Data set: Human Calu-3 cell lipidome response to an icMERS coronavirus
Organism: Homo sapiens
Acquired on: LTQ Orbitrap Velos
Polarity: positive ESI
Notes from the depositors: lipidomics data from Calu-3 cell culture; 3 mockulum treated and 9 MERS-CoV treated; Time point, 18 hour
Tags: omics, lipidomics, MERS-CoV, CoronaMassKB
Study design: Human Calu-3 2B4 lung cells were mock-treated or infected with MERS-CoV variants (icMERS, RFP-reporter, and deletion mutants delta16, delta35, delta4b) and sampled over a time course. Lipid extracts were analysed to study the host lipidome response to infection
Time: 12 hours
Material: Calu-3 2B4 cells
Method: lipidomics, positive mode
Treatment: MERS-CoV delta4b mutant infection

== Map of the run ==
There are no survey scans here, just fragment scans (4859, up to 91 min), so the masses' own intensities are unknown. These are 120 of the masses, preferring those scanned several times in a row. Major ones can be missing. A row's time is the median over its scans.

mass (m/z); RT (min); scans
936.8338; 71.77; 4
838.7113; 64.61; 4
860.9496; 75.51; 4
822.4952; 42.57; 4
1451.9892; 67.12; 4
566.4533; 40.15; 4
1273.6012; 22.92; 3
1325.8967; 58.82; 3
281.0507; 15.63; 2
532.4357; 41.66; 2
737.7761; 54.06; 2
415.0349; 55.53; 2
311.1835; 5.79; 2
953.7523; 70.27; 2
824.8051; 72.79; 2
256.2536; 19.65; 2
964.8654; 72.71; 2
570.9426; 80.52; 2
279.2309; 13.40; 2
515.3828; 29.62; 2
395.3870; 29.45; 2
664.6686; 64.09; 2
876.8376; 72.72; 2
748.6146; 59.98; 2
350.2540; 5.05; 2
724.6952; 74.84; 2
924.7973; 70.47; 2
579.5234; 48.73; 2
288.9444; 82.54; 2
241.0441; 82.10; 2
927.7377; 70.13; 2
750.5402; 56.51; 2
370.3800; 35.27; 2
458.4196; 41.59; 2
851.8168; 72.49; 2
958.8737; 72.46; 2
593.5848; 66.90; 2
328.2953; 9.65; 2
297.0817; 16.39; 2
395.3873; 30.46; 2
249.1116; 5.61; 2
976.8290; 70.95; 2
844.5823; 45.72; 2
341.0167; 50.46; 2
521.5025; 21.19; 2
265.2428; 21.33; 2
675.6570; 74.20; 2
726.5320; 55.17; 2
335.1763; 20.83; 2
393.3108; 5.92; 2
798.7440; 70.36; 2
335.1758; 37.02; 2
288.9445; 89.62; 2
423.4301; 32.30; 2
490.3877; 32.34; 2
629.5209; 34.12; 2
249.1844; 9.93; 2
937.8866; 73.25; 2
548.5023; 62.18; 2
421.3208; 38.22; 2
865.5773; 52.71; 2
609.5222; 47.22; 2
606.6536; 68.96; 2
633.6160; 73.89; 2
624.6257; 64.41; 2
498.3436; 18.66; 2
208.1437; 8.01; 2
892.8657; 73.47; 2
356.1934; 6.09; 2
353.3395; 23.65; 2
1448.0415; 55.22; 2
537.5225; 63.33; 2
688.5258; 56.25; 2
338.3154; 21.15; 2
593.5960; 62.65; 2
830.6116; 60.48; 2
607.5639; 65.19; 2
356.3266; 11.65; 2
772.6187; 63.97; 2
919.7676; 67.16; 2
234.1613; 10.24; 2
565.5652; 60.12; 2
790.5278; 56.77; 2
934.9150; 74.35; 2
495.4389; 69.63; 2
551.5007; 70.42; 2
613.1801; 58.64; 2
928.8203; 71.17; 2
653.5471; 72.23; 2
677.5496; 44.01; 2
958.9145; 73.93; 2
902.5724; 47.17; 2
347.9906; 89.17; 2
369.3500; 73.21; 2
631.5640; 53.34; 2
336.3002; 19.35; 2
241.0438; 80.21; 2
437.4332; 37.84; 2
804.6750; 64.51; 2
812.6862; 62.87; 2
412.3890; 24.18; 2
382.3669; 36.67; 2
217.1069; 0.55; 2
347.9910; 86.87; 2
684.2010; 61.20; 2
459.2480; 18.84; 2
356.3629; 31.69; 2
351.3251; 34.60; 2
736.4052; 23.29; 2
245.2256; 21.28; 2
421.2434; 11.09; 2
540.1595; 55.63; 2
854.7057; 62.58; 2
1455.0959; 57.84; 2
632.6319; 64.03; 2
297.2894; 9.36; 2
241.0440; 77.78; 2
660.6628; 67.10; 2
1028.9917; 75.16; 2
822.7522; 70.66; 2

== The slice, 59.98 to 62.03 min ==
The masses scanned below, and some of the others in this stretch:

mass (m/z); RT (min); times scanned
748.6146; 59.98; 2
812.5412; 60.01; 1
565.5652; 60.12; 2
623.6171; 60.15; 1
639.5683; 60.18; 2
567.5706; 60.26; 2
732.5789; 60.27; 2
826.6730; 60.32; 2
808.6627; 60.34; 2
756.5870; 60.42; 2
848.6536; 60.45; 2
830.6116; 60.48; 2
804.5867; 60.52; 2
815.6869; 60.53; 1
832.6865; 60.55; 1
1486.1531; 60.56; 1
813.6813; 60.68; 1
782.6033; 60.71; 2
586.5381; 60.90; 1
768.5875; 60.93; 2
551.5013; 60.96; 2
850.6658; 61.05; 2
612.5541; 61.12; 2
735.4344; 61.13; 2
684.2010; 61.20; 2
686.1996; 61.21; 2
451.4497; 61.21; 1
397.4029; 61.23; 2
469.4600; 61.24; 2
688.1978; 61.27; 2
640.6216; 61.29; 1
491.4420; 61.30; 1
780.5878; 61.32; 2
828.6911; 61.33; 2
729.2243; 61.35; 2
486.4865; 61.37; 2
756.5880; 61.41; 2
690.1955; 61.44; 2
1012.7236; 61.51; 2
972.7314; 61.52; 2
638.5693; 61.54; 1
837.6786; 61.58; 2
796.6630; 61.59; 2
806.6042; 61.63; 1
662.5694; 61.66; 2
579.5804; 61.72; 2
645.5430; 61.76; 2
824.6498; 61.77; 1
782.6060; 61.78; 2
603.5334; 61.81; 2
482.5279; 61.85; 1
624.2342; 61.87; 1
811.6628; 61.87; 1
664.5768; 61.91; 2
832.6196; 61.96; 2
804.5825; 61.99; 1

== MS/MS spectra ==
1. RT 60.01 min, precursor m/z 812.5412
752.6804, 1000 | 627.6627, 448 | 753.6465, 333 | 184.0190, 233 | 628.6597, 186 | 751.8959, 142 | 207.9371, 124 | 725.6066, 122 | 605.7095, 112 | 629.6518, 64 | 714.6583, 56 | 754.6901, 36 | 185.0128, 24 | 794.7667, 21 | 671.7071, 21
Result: Best ion formula, uncertain: C44H79NO10P+. This scan alone may not settle the call. Much of the strong signal is not assigned to this ion.

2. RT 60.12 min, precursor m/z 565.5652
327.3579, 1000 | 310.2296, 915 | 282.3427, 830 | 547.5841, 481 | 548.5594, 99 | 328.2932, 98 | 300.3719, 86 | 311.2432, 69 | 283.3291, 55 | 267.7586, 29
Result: The ion is C36H73N2O2+. This scan alone may not settle the call. Much of the strong signal is not assigned to this ion.

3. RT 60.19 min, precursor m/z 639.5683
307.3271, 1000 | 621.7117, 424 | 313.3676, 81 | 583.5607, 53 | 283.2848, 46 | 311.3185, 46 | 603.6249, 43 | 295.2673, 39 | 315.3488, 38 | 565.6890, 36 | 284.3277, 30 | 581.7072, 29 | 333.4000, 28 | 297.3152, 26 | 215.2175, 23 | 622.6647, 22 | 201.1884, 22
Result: Best ion formula, uncertain: C43H75O3+. This scan alone may not settle the call. Much of the strong signal is not assigned to this ion.

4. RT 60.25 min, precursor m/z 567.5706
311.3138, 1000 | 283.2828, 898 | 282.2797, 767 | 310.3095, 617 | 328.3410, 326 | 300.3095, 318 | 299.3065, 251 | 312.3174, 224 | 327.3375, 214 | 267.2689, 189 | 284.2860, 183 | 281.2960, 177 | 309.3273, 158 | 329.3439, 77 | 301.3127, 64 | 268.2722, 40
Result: The ion is C36H73N2O2+. What was isolated is the M+2 isotope of that ion.

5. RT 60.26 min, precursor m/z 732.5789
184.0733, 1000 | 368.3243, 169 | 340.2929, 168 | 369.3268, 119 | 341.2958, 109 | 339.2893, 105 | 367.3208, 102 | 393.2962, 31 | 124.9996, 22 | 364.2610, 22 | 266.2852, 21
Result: Best ion formula, uncertain: C41H81NO7P+. What was isolated is the M+2 isotope of that ion.

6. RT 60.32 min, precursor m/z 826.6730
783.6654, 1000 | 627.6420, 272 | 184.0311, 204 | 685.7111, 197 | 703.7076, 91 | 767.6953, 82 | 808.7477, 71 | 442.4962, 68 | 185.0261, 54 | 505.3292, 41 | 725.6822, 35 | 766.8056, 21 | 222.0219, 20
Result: Best ion formula, uncertain: C48H92NO9+. This scan alone may not settle the call.

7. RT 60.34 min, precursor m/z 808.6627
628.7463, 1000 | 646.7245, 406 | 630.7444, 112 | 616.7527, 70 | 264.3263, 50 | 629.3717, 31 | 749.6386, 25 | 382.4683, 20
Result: The ion is C48H90NO8+. This scan alone may not settle the call. Much of the strong signal is not assigned to this ion.

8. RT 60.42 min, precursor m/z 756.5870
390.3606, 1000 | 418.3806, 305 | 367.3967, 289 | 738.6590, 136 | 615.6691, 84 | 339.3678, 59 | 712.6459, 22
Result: The ion is C43H83NO7P+. Class: Glycerophospholipids. This scan alone may not settle the call.

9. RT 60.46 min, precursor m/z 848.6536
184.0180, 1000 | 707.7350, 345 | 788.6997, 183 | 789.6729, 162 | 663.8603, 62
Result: Best ion formula, uncertain: C50H91NO7P+. This scan alone may not settle the call.

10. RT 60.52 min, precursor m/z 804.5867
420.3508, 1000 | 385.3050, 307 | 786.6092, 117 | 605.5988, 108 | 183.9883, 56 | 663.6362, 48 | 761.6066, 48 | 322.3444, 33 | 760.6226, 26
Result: The ion is C47H83NO7P+. Class: Glycerophospholipids. This scan alone may not settle the call.

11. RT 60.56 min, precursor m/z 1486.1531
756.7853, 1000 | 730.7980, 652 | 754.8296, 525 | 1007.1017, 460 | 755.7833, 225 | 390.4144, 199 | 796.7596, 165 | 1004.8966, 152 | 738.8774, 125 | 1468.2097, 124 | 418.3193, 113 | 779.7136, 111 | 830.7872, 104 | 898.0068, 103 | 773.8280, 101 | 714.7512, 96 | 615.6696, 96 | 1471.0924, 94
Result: Best ion formula, uncertain: C82H164N2NaO14P2+. This ion alone may not settle the call. Much of the strong signal is not assigned to this ion.

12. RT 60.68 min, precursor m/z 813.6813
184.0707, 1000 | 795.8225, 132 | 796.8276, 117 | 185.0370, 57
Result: The ion is C47H94N2O6P+.

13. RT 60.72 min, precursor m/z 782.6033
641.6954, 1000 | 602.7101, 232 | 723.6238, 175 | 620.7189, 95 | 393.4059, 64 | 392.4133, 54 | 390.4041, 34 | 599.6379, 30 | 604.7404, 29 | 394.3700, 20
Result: Best ion formula, uncertain: C45H85NO7P+. This scan alone may not settle the call. Much of the strong signal is not assigned to this ion.

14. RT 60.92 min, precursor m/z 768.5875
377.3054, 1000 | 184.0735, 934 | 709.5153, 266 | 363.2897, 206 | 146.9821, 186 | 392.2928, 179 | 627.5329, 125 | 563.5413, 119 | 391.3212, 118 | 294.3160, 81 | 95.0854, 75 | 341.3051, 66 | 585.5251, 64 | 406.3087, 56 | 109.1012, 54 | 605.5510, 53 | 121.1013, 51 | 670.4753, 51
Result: Best ion formula, uncertain: C44H83NO7P+. This scan alone may not settle the call.
Peaks: m/z 95.0854 C7H11+ | m/z 109.1012 C8H13+ | m/z 121.1013 C9H13+ | m/z 184.0735 C5H15NO4P+ | m/z 294.3160 C20H40N+ | m/z 341.3051 C21H41O3+ | m/z 363.2897 C23H39O3+ | m/z 377.3054 C24H41O3+ | m/z 391.3212 C25H43O3+ | m/z 392.2928 C20H43NO4P+ | m/z 406.3087 C21H45NO4P+ | m/z 563.5413 C37H71O3+ | m/z 585.5251 C39H69O3+ | m/z 605.5510 C39H73O4+ | m/z 627.5329 C41H71O4+ | m/z 709.5153 C41H74O7P+

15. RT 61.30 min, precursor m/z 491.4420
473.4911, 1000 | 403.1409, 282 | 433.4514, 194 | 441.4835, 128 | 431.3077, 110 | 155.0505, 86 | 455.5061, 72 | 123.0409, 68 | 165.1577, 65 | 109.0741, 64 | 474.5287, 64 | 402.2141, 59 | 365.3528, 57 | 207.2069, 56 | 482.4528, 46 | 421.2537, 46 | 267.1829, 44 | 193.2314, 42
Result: Best ion formula, uncertain: C30H60NaO3+. This ion alone may not settle the call.

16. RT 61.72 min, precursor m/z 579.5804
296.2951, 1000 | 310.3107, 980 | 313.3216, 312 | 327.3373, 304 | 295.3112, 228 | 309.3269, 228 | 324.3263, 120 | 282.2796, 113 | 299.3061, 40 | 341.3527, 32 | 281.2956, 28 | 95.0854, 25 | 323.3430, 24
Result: [M+H]+ of C37H74N2O2; probably N-[2-(heptadecanoylamino)ethyl]octadecanamide, CCCCCCCCCCCCCCCCCC(=O)NCCNC(=O)CCCCCCCCCCCCCCCC or a near isomer. Class: Fatty Acyls.
Peaks: m/z 282.2796 C18H36NO+ | m/z 295.3112 C19H39N2+ | m/z 296.2951 C19H38NO+ | m/z 309.3269 C20H41N2+ | m/z 310.3107 C20H40NO+ | m/z 313.3216 C19H41N2O+ | m/z 324.3263 C21H42NO+ | m/z 327.3373 C20H43N2O+

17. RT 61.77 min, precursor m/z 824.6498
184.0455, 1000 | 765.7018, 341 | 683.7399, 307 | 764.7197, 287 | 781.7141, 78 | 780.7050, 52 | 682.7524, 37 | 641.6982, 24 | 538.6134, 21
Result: Best ion formula, uncertain: C48H91NO7P+. This scan alone may not settle the call.

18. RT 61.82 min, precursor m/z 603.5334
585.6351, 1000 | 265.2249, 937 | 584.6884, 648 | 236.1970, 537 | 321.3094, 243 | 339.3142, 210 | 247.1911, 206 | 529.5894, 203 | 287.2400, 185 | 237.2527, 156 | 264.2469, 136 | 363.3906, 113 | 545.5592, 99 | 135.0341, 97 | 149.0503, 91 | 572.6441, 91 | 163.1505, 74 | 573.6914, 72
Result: Best ion formula, uncertain: C39H71O4+. Much of the strong signal is not assigned to this ion.

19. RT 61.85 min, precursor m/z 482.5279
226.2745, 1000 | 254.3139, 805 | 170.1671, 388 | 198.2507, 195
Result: The ion is C32H68NO+. This scan alone may not settle the call.

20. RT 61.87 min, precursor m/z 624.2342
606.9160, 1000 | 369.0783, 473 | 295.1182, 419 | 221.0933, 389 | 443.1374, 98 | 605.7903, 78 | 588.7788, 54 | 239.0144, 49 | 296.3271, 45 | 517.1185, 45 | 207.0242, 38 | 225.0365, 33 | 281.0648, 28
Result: Likely siloxane background ion. This scan alone may not settle the call.

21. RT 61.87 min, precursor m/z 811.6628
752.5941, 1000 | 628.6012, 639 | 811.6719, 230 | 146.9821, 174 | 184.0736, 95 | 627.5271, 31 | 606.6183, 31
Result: Likely the lipid SM 40:0;O2 (C45H93N2O6P, [M+Na]+).
Peaks: m/z 146.9821 C2H5NaO4P+ | m/z 752.5941 C42H84NNaO6P+ | m/z 811.6719 C45H93N2NaO6P+ (precursor)

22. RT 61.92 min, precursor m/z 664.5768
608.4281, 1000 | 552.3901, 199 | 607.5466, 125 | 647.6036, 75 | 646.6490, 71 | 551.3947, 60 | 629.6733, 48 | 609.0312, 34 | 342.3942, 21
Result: Best ion formula, uncertain: C41H76NO5+. What was isolated is the M+2 isotope of that ion.

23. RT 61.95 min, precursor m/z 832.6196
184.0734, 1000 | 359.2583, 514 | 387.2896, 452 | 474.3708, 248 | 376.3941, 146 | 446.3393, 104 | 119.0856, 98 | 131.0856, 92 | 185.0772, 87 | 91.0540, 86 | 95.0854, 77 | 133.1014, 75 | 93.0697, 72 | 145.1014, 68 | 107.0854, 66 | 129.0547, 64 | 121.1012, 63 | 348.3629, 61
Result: Best ion formula, uncertain: C49H87NO7P+.
Peaks: m/z 91.0540 C7H7+ | m/z 93.0697 C7H9+ | m/z 95.0854 C7H11+ | m/z 107.0854 C8H11+ | m/z 119.0856 C9H11+ | m/z 121.1012 C9H13+ | m/z 129.0547 C6H9O3+ | m/z 131.0856 C10H11+ | m/z 133.1014 C10H13+ | m/z 145.1014 C11H13+ | m/z 184.0734 C5H15NO4P+ | m/z 348.3629 C24H46N+ | m/z 359.2583 C23H35O3+ | m/z 376.3941 C26H50N+ | m/z 387.2896 C25H39O3+ | m/z 446.3393 C24H49NO4P+ | m/z 474.3708 C26H53NO4P+

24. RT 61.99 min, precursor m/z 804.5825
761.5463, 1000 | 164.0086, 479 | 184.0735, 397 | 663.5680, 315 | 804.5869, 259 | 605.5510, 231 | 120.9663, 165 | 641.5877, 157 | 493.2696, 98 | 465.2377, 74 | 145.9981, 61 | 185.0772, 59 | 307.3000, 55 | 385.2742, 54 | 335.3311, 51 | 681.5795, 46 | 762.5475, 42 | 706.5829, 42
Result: Best ion formula, uncertain: C45H84NNaO7P+. Class: Glycerophospholipids.
Peaks: m/z 145.9981 C2H6NNaO3P+ | m/z 164.0086 C2H8NNaO4P+ | m/z 307.3000 C21H39O+ | m/z 335.3311 C23H43O+ | m/z 385.2742 C25H37O3+ | m/z 465.2377 C23H39NaO6P+ | m/z 493.2696 C25H43NaO6P+ | m/z 663.5680 C43H76NaO3+ | m/z 761.5463 C43H79NaO7P+ | m/z 804.5869 C45H84NNaO7P+ (precursor)

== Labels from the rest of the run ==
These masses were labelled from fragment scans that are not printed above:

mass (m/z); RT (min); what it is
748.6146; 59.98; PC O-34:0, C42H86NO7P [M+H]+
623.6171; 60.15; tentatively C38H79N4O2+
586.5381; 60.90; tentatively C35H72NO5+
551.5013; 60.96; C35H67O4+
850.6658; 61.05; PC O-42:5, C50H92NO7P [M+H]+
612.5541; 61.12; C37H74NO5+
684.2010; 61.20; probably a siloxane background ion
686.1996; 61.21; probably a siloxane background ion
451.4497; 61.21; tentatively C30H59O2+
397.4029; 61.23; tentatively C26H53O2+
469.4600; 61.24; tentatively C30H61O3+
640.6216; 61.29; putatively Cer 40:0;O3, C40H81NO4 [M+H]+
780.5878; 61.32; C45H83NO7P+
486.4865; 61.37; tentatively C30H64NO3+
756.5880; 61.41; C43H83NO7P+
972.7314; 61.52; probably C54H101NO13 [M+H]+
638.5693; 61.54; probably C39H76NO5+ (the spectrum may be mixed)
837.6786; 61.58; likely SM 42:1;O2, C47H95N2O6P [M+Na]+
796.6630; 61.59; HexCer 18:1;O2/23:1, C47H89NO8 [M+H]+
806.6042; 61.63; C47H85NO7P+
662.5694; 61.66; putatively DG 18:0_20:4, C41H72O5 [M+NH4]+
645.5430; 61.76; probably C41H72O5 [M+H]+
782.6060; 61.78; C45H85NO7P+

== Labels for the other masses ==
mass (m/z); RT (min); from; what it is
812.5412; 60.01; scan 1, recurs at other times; tentatively C44H79NO10P+ (the spectrum may be mixed) (perhaps background, or a peak's tail)
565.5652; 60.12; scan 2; probably C36H73N2O2+ (the spectrum may be mixed)
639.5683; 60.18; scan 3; tentatively C43H75O3+ (the spectrum may be mixed)
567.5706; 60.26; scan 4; perhaps an isotope peak of C36H73N2O2+
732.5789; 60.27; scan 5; perhaps an isotope peak of C41H81NO7P+
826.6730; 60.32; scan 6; tentatively C48H92NO9+
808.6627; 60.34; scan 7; probably C48H90NO8+ (the spectrum may be mixed)
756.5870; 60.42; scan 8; probably C43H83NO7P+
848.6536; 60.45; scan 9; tentatively C50H91NO7P+
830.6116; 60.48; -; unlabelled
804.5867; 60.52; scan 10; probably C47H83NO7P+
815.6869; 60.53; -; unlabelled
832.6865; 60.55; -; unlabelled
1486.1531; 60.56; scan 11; tentatively C82H164N2NaO14P2+ (the spectrum may be mixed)
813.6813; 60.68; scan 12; probably C47H94N2O6P+
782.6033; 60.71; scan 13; tentatively C45H85NO7P+ (the spectrum may be mixed)
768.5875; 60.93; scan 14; tentatively C44H83NO7P+
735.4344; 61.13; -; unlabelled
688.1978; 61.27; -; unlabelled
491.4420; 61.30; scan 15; tentatively C30H60NaO3+
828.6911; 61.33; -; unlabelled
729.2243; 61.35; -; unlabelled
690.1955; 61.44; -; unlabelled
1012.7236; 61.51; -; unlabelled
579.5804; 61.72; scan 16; likely N-[2-(heptadecanoylamino)ethyl]octadecanamide or an isomer, C37H74N2O2 [M+H]+, usually a lab contaminant
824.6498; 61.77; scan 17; tentatively C48H91NO7P+
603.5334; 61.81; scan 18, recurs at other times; tentatively C39H71O4+ (the spectrum may be mixed) (perhaps background, or a peak's tail)
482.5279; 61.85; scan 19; probably C32H68NO+
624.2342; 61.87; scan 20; probably a siloxane background ion
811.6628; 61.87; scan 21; likely SM 40:0;O2, C45H93N2O6P [M+Na]+
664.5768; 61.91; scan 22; perhaps an isotope peak of C41H76NO5+
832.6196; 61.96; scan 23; tentatively C49H87NO7P+
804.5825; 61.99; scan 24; tentatively C45H84NNaO7P+